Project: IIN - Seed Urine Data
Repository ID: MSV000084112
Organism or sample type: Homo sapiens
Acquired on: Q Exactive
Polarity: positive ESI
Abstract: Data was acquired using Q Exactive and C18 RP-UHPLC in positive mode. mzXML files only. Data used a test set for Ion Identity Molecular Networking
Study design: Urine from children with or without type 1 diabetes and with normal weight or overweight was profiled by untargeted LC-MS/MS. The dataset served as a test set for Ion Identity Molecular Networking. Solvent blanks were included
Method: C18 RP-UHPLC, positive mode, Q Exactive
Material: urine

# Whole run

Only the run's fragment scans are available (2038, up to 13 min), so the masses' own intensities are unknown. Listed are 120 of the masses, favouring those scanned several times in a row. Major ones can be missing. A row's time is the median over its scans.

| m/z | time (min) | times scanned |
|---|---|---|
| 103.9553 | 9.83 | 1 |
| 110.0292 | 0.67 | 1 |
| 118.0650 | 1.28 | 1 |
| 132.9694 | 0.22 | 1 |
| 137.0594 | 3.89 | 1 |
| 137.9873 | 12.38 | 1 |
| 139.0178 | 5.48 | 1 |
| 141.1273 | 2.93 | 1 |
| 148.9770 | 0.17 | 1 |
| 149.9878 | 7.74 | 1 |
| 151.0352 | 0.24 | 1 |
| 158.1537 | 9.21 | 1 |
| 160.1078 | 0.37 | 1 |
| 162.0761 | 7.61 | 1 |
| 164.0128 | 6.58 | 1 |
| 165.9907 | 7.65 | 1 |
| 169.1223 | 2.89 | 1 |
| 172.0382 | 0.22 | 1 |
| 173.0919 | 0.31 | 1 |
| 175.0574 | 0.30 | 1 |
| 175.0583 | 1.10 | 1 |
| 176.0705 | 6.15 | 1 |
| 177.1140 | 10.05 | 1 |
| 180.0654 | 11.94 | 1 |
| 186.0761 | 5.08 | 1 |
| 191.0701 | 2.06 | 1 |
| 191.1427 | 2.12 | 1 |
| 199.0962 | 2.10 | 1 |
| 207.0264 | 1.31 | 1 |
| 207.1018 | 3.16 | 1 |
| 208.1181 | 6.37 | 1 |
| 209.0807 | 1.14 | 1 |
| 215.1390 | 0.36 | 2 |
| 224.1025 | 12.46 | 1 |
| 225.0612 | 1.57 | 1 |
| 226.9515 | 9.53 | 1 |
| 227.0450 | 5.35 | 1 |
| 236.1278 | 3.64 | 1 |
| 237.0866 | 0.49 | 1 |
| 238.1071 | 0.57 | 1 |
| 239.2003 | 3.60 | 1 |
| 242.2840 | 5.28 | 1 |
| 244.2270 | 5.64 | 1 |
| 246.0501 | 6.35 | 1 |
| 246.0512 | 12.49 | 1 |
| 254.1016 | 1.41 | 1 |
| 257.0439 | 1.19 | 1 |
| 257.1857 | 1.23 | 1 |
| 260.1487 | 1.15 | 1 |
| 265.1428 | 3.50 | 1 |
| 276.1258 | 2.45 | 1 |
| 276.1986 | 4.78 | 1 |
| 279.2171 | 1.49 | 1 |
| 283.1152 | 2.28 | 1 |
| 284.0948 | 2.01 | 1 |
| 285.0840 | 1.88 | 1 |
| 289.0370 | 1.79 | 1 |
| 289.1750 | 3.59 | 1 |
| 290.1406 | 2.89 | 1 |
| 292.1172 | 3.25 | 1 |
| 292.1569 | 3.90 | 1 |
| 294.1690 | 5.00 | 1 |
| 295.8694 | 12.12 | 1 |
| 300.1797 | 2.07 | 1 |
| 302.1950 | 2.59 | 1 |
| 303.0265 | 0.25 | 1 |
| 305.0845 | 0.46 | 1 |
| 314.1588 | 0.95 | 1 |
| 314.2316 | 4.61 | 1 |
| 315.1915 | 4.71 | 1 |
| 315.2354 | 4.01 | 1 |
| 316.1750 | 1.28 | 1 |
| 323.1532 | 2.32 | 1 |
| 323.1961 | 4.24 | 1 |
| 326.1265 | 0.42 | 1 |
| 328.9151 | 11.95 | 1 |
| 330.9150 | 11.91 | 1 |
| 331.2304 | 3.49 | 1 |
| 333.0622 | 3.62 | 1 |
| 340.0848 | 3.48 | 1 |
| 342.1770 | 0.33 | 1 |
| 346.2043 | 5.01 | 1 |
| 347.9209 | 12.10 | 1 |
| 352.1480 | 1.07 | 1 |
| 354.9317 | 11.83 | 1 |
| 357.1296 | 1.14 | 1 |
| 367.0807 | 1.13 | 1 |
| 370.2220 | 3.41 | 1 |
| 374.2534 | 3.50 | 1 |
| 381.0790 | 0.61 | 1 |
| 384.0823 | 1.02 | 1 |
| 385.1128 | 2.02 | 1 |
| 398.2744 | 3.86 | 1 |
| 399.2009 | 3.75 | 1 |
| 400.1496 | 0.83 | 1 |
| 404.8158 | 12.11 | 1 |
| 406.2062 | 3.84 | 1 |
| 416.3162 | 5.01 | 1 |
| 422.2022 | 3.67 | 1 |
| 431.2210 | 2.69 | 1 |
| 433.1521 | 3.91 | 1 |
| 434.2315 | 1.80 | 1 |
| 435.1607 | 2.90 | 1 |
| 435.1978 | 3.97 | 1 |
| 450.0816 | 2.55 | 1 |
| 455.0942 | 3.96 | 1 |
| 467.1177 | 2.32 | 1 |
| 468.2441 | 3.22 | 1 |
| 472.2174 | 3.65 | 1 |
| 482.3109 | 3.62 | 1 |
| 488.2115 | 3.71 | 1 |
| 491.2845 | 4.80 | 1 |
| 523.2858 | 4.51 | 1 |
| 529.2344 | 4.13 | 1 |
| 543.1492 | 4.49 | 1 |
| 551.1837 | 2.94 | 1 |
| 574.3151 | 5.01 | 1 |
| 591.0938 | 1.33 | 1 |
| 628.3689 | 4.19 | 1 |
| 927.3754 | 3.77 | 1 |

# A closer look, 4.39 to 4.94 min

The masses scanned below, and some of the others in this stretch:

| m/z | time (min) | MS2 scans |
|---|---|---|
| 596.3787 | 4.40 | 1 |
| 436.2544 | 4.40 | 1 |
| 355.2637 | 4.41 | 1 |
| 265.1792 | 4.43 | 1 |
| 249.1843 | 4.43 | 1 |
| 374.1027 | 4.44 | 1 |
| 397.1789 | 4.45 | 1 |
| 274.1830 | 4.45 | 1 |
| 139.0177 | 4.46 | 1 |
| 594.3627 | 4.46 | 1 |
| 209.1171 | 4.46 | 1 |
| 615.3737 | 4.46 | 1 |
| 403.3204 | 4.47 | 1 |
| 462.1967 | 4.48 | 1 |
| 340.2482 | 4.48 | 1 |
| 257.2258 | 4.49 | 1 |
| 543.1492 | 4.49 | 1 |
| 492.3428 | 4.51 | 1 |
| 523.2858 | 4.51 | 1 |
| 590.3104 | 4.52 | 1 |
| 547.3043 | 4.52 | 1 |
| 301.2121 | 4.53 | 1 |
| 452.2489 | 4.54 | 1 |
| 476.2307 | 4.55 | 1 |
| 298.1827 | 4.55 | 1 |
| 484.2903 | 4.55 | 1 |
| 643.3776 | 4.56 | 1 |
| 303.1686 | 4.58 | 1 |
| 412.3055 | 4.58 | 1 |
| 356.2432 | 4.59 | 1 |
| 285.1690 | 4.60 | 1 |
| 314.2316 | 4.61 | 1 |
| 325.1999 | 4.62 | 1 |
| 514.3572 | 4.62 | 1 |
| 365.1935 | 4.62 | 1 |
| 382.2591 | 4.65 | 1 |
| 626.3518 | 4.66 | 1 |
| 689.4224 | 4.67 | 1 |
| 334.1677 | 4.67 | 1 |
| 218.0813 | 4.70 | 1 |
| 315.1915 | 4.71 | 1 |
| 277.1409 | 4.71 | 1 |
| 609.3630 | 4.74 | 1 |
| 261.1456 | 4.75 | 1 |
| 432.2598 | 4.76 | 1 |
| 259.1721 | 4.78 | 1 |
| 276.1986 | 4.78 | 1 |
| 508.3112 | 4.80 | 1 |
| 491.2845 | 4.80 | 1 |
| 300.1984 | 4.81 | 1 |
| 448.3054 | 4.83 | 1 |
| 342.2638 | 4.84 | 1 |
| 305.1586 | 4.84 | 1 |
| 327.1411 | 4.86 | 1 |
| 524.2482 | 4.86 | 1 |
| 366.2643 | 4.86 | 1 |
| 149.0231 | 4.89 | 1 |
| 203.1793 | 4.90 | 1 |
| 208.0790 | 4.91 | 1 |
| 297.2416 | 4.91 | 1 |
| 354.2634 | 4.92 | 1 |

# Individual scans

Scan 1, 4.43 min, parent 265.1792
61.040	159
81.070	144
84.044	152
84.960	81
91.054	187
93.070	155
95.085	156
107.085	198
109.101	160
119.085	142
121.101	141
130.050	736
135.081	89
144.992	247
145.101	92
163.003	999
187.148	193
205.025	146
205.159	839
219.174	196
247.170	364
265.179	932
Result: Composition C16H25O3+; not identified further.
Peak formulas, by exact mass: m/z 265.179 C16H25O3+ precursor | m/z 247.170 C16H23O2+ loss of H2O | m/z 219.174 C15H23O+ loss of CH2O2 | m/z 205.159 C14H21O+ loss of C2H4O2 | m/z 187.148 C14H19+ loss of C2H6O3 | m/z 145.101 C11H13+ | m/z 135.081 C9H11O+ | m/z 121.101 C9H13+ | m/z 119.085 C9H11+ | m/z 109.101 C8H13+ | m/z 107.085 C8H11+ | m/z 95.085 C7H11+ | m/z 93.070 C7H9+ | m/z 91.054 C7H7+ | m/z 81.070 C6H9+

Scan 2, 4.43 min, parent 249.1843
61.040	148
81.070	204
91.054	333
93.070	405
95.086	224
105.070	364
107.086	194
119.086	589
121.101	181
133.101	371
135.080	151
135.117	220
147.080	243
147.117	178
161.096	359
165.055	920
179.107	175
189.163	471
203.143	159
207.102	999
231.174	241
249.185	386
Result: Composition C16H25O2+; not identified further.
Peak formulas, by exact mass: m/z 249.185 C16H25O2+ precursor | m/z 231.174 C16H23O+ loss of H2O | m/z 203.143 C14H19O+ loss of C2H6O | m/z 189.163 C14H21+ loss of C2H4O2 | m/z 179.107 C11H15O2+ loss of C5H10 | m/z 161.096 C11H13O+ loss of C5H12O | m/z 147.117 C11H15+ | m/z 147.080 C10H11O+ | m/z 135.117 C10H15+ | m/z 135.080 C9H11O+ | m/z 133.101 C10H13+ | m/z 121.101 C9H13+ | m/z 119.086 C9H11+ | m/z 107.086 C8H11+ | m/z 105.070 C8H9+ | m/z 95.086 C7H11+ | m/z 93.070 C7H9+ | m/z 91.054 C7H7+ | m/z 81.070 C6H9+

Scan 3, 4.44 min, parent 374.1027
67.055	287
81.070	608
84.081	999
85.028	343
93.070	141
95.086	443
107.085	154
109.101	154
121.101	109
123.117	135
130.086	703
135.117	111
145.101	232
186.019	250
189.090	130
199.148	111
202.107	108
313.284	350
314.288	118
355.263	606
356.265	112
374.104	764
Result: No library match. Ranked ion formulas (unconfirmed): C22H16NO5+, score 0.32. Small ions: 145.101 C11H13+, 135.117 C10H15+, 130.086 C6H12NO2+, 123.117 C9H15+, 121.101 C9H13+, 109.101 C8H13+, 107.085 C8H11+, 95.086 C7H11+, 93.070 C7H9+, 85.028 C4H5O2+, 84.081 C5H10N+, 81.070 C6H9+, 67.055 C5H7+.

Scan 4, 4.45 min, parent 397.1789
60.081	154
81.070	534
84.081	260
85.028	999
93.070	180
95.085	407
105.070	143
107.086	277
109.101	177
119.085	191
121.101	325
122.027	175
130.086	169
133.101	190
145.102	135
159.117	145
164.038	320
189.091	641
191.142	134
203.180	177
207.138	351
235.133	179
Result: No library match. Ranked ion formulas (unconfirmed): C19H29N2O5S+, score 0.66. Top candidate: [M+H]+ of C19H28N2O5S. If C19H29N2O5S+: fragments: 235.133 C14H19O3+, 207.138 C13H19O2+, 203.180 C15H23+, 189.091 C12H13O2+, 164.038 C5H10NO3S+, 159.117 C12H15+, 145.102 C11H13+, 133.101 C10H13+, 130.086 C6H12NO2+, 122.027 C3H8NO2S+, 121.101 C9H13+, 119.085 C9H11+, 109.101 C8H13+, 107.086 C8H11+, 105.070 C8H9+, 95.085 C7H11+, 93.070 C7H9+, 85.028 C4H5O2+, 84.081 C5H10N+, 81.070 C6H9+, 60.081 C3H10N+.

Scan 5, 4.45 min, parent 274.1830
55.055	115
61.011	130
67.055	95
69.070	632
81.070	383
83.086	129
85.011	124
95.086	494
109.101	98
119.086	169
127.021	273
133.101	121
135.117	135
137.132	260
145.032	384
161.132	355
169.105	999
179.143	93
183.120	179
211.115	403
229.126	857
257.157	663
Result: Composition C14H28NO2S+; not identified further.
Peak formulas, by exact mass: m/z 257.157 C14H25O2S+ loss of NH3 | m/z 229.126 C12H21O2S+ loss of C2H7N | m/z 211.115 C12H19OS+ | m/z 183.120 C11H19S+ loss of C3H9NO2 | m/z 179.143 C12H19O+ | m/z 169.105 C10H17S+ | m/z 161.132 C12H17+ | m/z 145.032 C6H9O2S+ | m/z 137.132 C10H17+ | m/z 135.117 C10H15+ | m/z 133.101 C10H13+ | m/z 127.021 C6H7OS+ | m/z 119.086 C9H11+ | m/z 109.101 C8H13+ | m/z 95.086 C7H11+ | m/z 85.011 C4H5S+ | m/z 83.086 C6H11+ | m/z 81.070 C6H9+ | m/z 69.070 C5H9+ | m/z 67.055 C5H7+ | m/z 61.011 C2H5S+ | m/z 55.055 C4H7+

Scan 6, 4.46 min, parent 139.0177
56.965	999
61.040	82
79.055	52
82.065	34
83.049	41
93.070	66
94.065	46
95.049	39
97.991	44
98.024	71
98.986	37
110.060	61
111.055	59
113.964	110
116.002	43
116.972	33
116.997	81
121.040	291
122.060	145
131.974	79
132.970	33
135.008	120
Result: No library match. Formula: undetermined.

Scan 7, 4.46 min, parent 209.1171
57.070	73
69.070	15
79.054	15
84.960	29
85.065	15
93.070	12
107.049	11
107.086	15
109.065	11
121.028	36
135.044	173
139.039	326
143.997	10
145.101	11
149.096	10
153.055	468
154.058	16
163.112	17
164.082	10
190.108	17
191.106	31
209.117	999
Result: Composition C12H17O3+; not identified further.
Peak formulas, by exact mass: m/z 209.117 C12H17O3+ precursor | m/z 191.106 C12H15O2+ loss of H2O | m/z 153.055 C8H9O3+ loss of C4H8 | m/z 139.039 C7H7O3+ loss of C5H10 | m/z 135.044 C8H7O2+ loss of C4H10O | m/z 121.028 C7H5O2+ loss of C5H12O | m/z 57.070 C4H9+

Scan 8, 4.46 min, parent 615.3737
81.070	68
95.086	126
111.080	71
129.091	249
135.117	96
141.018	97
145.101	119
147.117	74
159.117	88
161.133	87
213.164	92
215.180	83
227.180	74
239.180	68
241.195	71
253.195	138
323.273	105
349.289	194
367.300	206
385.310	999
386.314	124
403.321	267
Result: C32H55O11+; most likely C32H54O11 as [M+H]+. No structure assigned.
Peak formulas, by exact mass: m/z 403.321 C26H43O3+ | m/z 385.310 C26H41O2+ | m/z 323.273 C24H35+ | m/z 253.195 C19H25+ | m/z 241.195 C18H25+ | m/z 239.180 C18H23+ | m/z 227.180 C17H23+ | m/z 215.180 C16H23+ | m/z 213.164 C16H21+ | m/z 161.133 C12H17+ | m/z 159.117 C12H15+ | m/z 147.117 C11H15+ | m/z 145.101 C11H13+ | m/z 141.018 C6H5O4+ | m/z 135.117 C10H15+ | m/z 129.091 C7H13O2+ | m/z 111.080 C7H11O+ | m/z 95.086 C7H11+ | m/z 81.070 C6H9+

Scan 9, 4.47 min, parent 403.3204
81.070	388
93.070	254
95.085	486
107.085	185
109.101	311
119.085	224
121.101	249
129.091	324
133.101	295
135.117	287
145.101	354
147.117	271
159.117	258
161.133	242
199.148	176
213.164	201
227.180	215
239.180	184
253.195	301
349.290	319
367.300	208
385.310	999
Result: Composition C26H43O3+; not identified further.
Peak formulas, by exact mass: m/z 385.310 C26H41O2+ loss of H2O | m/z 367.300 C26H39O+ loss of 2 H2O | m/z 349.290 C26H37+ loss of 3 H2O | m/z 227.180 C17H23+ | m/z 213.164 C16H21+ | m/z 199.148 C15H19+ | m/z 161.133 C12H17+ | m/z 159.117 C12H15+ | m/z 147.117 C11H15+ | m/z 145.101 C11H13+ | m/z 135.117 C10H15+ | m/z 133.101 C10H13+ | m/z 129.091 C7H13O2+ | m/z 121.101 C9H13+ | m/z 119.085 C9H11+ | m/z 109.101 C8H13+ | m/z 107.085 C8H11+ | m/z 95.085 C7H11+ | m/z 93.070 C7H9+ | m/z 81.070 C6H9+

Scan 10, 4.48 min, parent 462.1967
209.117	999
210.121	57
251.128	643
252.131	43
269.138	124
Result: C20H32NO11+; most likely C20H28O11 as [M+NH4]+. No structure assigned.
Peak formulas, by exact mass: m/z 269.138 C14H21O5+ | m/z 251.128 C14H19O4+ | m/z 209.117 C12H17O3+

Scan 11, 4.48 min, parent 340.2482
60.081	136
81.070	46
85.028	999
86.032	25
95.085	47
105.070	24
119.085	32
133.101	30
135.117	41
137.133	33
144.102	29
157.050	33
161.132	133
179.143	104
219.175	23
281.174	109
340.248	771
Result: Level 3: CAR 12:2 | C19H33NO4 | [M+H]+.
Peak formulas, by exact mass: m/z 340.248 C19H34NO4+ precursor | m/z 281.174 C16H25O4+ loss of C3H9N | m/z 179.143 C12H19O+ | m/z 161.132 C12H17+ | m/z 135.117 C10H15+ | m/z 95.085 C7H11+ | m/z 85.028 C4H5O2+ | m/z 81.070 C6H9+ | m/z 60.081 C3H10N+

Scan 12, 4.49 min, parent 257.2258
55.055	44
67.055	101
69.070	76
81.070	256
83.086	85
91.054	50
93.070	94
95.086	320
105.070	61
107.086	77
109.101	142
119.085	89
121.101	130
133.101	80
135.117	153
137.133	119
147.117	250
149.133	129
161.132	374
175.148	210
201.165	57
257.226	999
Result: Composition C19H29+; not identified further.
Peak formulas, by exact mass: m/z 257.226 C19H29+ precursor | m/z 175.148 C13H19+ loss of C6H10 | m/z 161.132 C12H17+ loss of C7H12 | m/z 149.133 C11H17+ | m/z 147.117 C11H15+ | m/z 137.133 C10H17+ | m/z 135.117 C10H15+ | m/z 133.101 C10H13+ | m/z 121.101 C9H13+ | m/z 119.085 C9H11+ | m/z 109.101 C8H13+ | m/z 107.086 C8H11+ | m/z 105.070 C8H9+ | m/z 95.086 C7H11+ | m/z 93.070 C7H9+ | m/z 91.054 C7H7+ | m/z 83.086 C6H11+ | m/z 81.070 C6H9+ | m/z 69.070 C5H9+ | m/z 67.055 C5H7+ | m/z 55.055 C4H7+

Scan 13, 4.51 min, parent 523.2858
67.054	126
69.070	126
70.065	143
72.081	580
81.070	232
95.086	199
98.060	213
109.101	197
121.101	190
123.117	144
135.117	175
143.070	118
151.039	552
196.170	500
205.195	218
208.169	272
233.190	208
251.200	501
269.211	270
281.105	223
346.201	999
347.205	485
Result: Ion formula probably C23H43N2O11+. This scan alone may not settle the call.
Peak formulas, by exact mass: m/z 346.201 C20H28NO4+ | m/z 281.105 C17H15NO3+• | m/z 269.211 C16H29O3+ | m/z 251.200 C16H27O2+ | m/z 233.190 C16H25O+ | m/z 208.169 C13H22NO+ | m/z 205.195 C15H25+ | m/z 196.170 C12H22NO+ | m/z 151.039 C8H7O3+ | m/z 143.070 C7H11O3+ | m/z 135.117 C10H15+ | m/z 123.117 C9H15+ | m/z 121.101 C9H13+ | m/z 109.101 C8H13+ | m/z 98.060 C5H8NO+ | m/z 95.086 C7H11+ | m/z 81.070 C6H9+ | m/z 72.081 C4H10N+ | m/z 70.065 C4H8N+ | m/z 69.070 C5H9+ | m/z 67.054 C5H7+

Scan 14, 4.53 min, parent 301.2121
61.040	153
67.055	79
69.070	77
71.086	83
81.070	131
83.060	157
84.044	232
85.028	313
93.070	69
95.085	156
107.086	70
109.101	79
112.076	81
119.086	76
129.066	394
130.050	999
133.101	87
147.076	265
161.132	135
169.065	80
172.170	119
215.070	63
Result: [M+H]+ of C15H28N2O4; best candidate, uncertain: Gln-C10:0, CCCCCCCCCC(=O)NC(CCC(N)=O)C(=O)O.
Possible structures for C15H28N2O4 [M+H]+ (probability): Gln-C10:0, CCCCCCCCCC(=O)NC(CCC(N)=O)C(=O)O, p=0.62 | 2-amino-5-(decanoylamino)-5-oxopentanoic acid, CCCCCCCCCC(=O)NC(=O)CCC(N)C(=O)O, p=0.04 | none of these, p=0.34
Peak formulas, by exact mass: m/z 172.170 C10H22NO+ | m/z 161.132 C12H17+ | m/z 147.076 C5H11N2O3+ | m/z 133.101 C10H13+ | m/z 130.050 C5H8NO3+ | m/z 129.066 C5H9N2O2+ | m/z 119.086 C9H11+ | m/z 112.076 C6H10NO+ | m/z 109.101 C8H13+ | m/z 107.086 C8H11+ | m/z 95.085 C7H11+ | m/z 93.070 C7H9+ | m/z 85.028 C4H5O2+ | m/z 84.044 C4H6NO+ | m/z 83.060 C4H7N2+ | m/z 81.070 C6H9+ | m/z 71.086 C5H11+ | m/z 69.070 C5H9+ | m/z 67.055 C5H7+

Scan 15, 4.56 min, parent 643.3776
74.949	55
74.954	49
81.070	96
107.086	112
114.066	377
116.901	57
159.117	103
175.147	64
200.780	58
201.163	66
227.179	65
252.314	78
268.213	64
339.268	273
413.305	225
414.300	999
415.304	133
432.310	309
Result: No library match. Formula: undetermined. Small ions: 159.117 C12H15+, 114.066 C4H8N3O+, 107.086 C8H11+, 81.070 C6H9+.

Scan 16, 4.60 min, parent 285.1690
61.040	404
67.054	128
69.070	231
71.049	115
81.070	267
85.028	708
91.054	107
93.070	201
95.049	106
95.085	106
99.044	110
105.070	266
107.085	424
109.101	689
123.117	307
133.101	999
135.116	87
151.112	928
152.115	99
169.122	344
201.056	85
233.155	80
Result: Ion formula probably C15H25O5+.
Peak formulas, by exact mass: m/z 169.122 C10H17O2+ | m/z 151.112 C10H15O+ | m/z 135.116 C10H15+ | m/z 133.101 C10H13+ | m/z 123.117 C9H15+ | m/z 109.101 C8H13+ | m/z 107.085 C8H11+ | m/z 105.070 C8H9+ | m/z 99.044 C5H7O2+ | m/z 95.085 C7H11+ | m/z 95.049 C6H7O+ | m/z 93.070 C7H9+ | m/z 91.054 C7H7+ | m/z 85.028 C4H5O2+ | m/z 81.070 C6H9+ | m/z 71.049 C4H7O+ | m/z 69.070 C5H9+ | m/z 67.054 C5H7+

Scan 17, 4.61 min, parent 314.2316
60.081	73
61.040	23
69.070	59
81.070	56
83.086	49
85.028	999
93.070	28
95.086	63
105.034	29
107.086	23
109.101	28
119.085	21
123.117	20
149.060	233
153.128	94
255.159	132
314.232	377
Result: Lipid: CAR 10:1 (C17H31NO4, [M+H]+).
Peak formulas, by exact mass: m/z 314.232 C17H32NO4+ precursor | m/z 255.159 C14H23O4+ loss of C3H9N | m/z 153.128 C10H17O+ | m/z 149.060 C9H9O2+ | m/z 95.086 C7H11+ | m/z 85.028 C4H5O2+ | m/z 83.086 C6H11+ | m/z 81.070 C6H9+ | m/z 69.070 C5H9+ | m/z 60.081 C3H10N+

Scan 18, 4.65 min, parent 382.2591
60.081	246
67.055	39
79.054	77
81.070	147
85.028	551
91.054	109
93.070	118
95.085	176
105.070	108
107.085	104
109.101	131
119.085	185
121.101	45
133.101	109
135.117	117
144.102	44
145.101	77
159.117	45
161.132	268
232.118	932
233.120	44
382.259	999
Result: acylcarnitine; CAR 14:3;O; C21H35NO5; [M+H]+.
Peak formulas, by exact mass: m/z 382.259 C21H36NO5+ precursor | m/z 232.118 C10H18NO5+ | m/z 161.132 C12H17+ | m/z 159.117 C12H15+ | m/z 145.101 C11H13+ | m/z 144.102 C7H14NO2+ | m/z 135.117 C10H15+ | m/z 133.101 C10H13+ | m/z 121.101 C9H13+ | m/z 119.085 C9H11+ | m/z 109.101 C8H13+ | m/z 107.085 C8H11+ | m/z 105.070 C8H9+ | m/z 95.085 C7H11+ | m/z 93.070 C7H9+ | m/z 91.054 C7H7+ | m/z 85.028 C4H5O2+ | m/z 81.070 C6H9+ | m/z 79.054 C6H7+ | m/z 67.055 C5H7+ | m/z 60.081 C3H10N+

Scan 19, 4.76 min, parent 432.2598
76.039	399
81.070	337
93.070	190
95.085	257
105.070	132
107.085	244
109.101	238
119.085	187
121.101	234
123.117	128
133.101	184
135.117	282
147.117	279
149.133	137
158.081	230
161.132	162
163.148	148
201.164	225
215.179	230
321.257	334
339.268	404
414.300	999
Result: Composition C21H38NO8+; not identified further.
Peak formulas, by exact mass: m/z 215.179 C16H23+ | m/z 201.164 C15H21+ | m/z 163.148 C12H19+ | m/z 161.132 C12H17+ | m/z 158.081 C7H12NO3+ | m/z 149.133 C11H17+ | m/z 147.117 C11H15+ | m/z 135.117 C10H15+ | m/z 133.101 C10H13+ | m/z 123.117 C9H15+ | m/z 121.101 C9H13+ | m/z 119.085 C9H11+ | m/z 109.101 C8H13+ | m/z 107.085 C8H11+ | m/z 105.070 C8H9+ | m/z 95.085 C7H11+ | m/z 93.070 C7H9+ | m/z 81.070 C6H9+

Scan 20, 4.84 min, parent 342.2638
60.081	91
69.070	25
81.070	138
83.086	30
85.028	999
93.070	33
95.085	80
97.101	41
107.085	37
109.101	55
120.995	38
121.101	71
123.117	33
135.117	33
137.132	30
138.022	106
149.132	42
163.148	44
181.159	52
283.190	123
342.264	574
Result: Lipid: CAR 12:1 (C19H35NO4, [M+H]+).
Peak formulas, by exact mass: m/z 342.264 C19H36NO4+ precursor | m/z 283.190 C16H27O4+ loss of C3H9N | m/z 181.159 C12H21O+ | m/z 163.148 C12H19+ | m/z 149.132 C11H17+ | m/z 121.101 C9H13+ | m/z 109.101 C8H13+ | m/z 97.101 C7H13+ | m/z 95.085 C7H11+ | m/z 85.028 C4H5O2+ | m/z 81.070 C6H9+ | m/z 60.081 C3H10N+

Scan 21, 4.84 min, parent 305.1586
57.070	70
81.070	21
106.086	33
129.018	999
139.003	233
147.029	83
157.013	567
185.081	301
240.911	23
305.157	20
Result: Tentatively 5-butoxy-3-butoxycarbonyl-3-hydroxy-5-oxopentanoic acid, CCCCOC(=O)CC(O)(CC(=O)O)C(=O)OCCCC or a related isomer (C14H24O7, [M+H]+). Likely class: Carboxylic acids and derivatives.
Possible structures for C14H24O7 [M+H]+ (probability): 5-butoxy-3-butoxycarbonyl-3-hydroxy-5-oxopentanoic acid, CCCCOC(=O)CC(O)(CC(=O)O)C(=O)OCCCC, p=0.36 | 1,3-Dibutyl citrate, CCCCOC(=O)CC(O)(CC(=O)OCCCC)C(=O)O, p=0.22 | CCCCOC(=O)CC(O)(CC(=O)OCC)C(=O)OCC, p=0.03 | none of these, p=0.39
Peak formulas, by exact mass: m/z 305.157 C14H25O7+ precursor | m/z 185.081 C9H13O4+ | m/z 157.013 C6H5O5+ | m/z 147.029 C5H7O5+ | m/z 129.018 C5H5O4+ | m/z 57.070 C4H9+

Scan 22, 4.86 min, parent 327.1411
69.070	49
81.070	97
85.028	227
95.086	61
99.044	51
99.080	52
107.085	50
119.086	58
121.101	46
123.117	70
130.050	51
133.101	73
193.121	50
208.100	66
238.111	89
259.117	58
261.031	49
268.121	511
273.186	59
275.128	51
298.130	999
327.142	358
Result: Comes out with scan 21, and the two masses fit one molecule, C14H24O7, as [M+H]+ there and [M+Na]+ here. That would make the ion C14H24NaO7+.

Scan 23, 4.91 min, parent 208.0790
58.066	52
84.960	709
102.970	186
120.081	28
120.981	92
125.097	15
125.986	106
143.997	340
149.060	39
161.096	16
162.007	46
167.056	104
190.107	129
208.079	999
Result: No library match. Formula: undetermined. Small ions: 58.066 C3H8N+.

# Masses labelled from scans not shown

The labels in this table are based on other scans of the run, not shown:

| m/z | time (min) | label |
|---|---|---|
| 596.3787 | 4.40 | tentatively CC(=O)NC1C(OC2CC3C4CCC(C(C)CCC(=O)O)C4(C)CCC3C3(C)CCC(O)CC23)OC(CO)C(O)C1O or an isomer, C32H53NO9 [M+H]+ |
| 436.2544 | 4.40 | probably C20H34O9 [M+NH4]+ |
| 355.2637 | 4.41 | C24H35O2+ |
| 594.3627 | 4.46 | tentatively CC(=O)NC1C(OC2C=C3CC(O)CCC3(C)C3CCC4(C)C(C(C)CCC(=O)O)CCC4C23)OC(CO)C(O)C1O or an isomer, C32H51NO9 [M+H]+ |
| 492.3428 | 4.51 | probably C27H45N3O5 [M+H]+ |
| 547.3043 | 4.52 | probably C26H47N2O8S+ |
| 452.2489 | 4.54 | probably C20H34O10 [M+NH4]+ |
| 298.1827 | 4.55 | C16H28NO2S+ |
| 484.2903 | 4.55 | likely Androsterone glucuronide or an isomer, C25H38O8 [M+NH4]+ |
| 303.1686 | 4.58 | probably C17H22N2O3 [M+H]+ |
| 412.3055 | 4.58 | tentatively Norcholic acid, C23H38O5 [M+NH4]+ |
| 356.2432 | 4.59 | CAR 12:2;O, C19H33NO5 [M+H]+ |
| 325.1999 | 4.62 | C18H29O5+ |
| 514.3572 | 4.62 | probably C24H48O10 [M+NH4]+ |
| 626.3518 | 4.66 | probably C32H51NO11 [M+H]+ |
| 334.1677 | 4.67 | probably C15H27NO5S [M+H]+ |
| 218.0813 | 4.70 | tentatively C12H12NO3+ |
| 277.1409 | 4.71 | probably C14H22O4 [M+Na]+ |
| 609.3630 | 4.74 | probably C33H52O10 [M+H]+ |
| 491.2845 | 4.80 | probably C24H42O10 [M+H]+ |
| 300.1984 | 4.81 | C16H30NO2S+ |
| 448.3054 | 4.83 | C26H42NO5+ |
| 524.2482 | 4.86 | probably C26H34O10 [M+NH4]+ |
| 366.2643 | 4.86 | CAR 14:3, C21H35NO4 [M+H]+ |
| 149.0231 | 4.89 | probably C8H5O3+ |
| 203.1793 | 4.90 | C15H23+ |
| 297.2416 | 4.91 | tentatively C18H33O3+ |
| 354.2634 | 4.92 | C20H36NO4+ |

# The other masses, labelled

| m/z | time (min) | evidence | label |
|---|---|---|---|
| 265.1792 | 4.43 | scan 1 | C16H25O3+ |
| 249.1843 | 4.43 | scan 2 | C16H25O2+ |
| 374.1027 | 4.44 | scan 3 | unlabelled |
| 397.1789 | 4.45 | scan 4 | unlabelled |
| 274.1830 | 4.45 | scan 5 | C14H28NO2S+ |
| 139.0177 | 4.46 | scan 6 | unlabelled |
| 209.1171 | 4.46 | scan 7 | C12H17O3+ |
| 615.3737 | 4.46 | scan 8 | probably C32H54O11 [M+H]+ |
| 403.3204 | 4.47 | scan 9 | C26H43O3+ |
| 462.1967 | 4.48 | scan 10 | probably C20H28O11 [M+NH4]+ |
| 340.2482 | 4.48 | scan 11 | CAR 12:2, C19H33NO4 [M+H]+ |
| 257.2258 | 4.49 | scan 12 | C19H29+ |
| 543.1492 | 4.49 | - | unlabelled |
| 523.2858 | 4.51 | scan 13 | tentatively C23H43N2O11+ |
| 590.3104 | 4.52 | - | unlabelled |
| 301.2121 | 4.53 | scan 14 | tentatively Gln-C10:0, C15H28N2O4 [M+H]+ |
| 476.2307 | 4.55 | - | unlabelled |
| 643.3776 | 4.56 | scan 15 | unlabelled |
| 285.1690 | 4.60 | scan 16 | tentatively C15H25O5+ |
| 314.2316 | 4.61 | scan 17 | CAR 10:1, C17H31NO4 [M+H]+ |
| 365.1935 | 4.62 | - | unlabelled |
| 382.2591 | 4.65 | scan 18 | CAR 14:3;O, C21H35NO5 [M+H]+ |
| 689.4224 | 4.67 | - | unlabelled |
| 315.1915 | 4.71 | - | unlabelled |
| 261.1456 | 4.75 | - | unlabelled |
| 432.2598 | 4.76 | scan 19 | C21H38NO8+ |
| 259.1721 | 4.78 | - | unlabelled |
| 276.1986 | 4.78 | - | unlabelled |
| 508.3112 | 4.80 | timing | probably [M+NH4]+ of the molecule that gives 491.2845 (C24H42O10) |
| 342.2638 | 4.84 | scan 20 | CAR 12:1, C19H35NO4 [M+H]+ |
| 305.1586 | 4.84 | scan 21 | tentatively 5-butoxy-3-butoxycarbonyl-3-hydroxy-5-oxopentanoic acid or an isomer, C14H24O7 [M+H]+ |
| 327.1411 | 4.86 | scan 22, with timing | probably [M+Na]+ of the molecule that gives 305.1586 (C14H24O7) |
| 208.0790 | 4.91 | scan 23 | unlabelled |

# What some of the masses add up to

- At 4.80 min, 2 masses probably come from one molecule, C24H42O10: 491.2845 [M+H]+ and 508.3112 [M+NH4]+.
- At 4.84 min, 2 masses probably come from one molecule, tentatively 5-butoxy-3-butoxycarbonyl-3-hydroxy-5-oxopentanoic acid or an isomer (C14H24O7): 305.1586 [M+H]+ and 327.1411 [M+Na]+.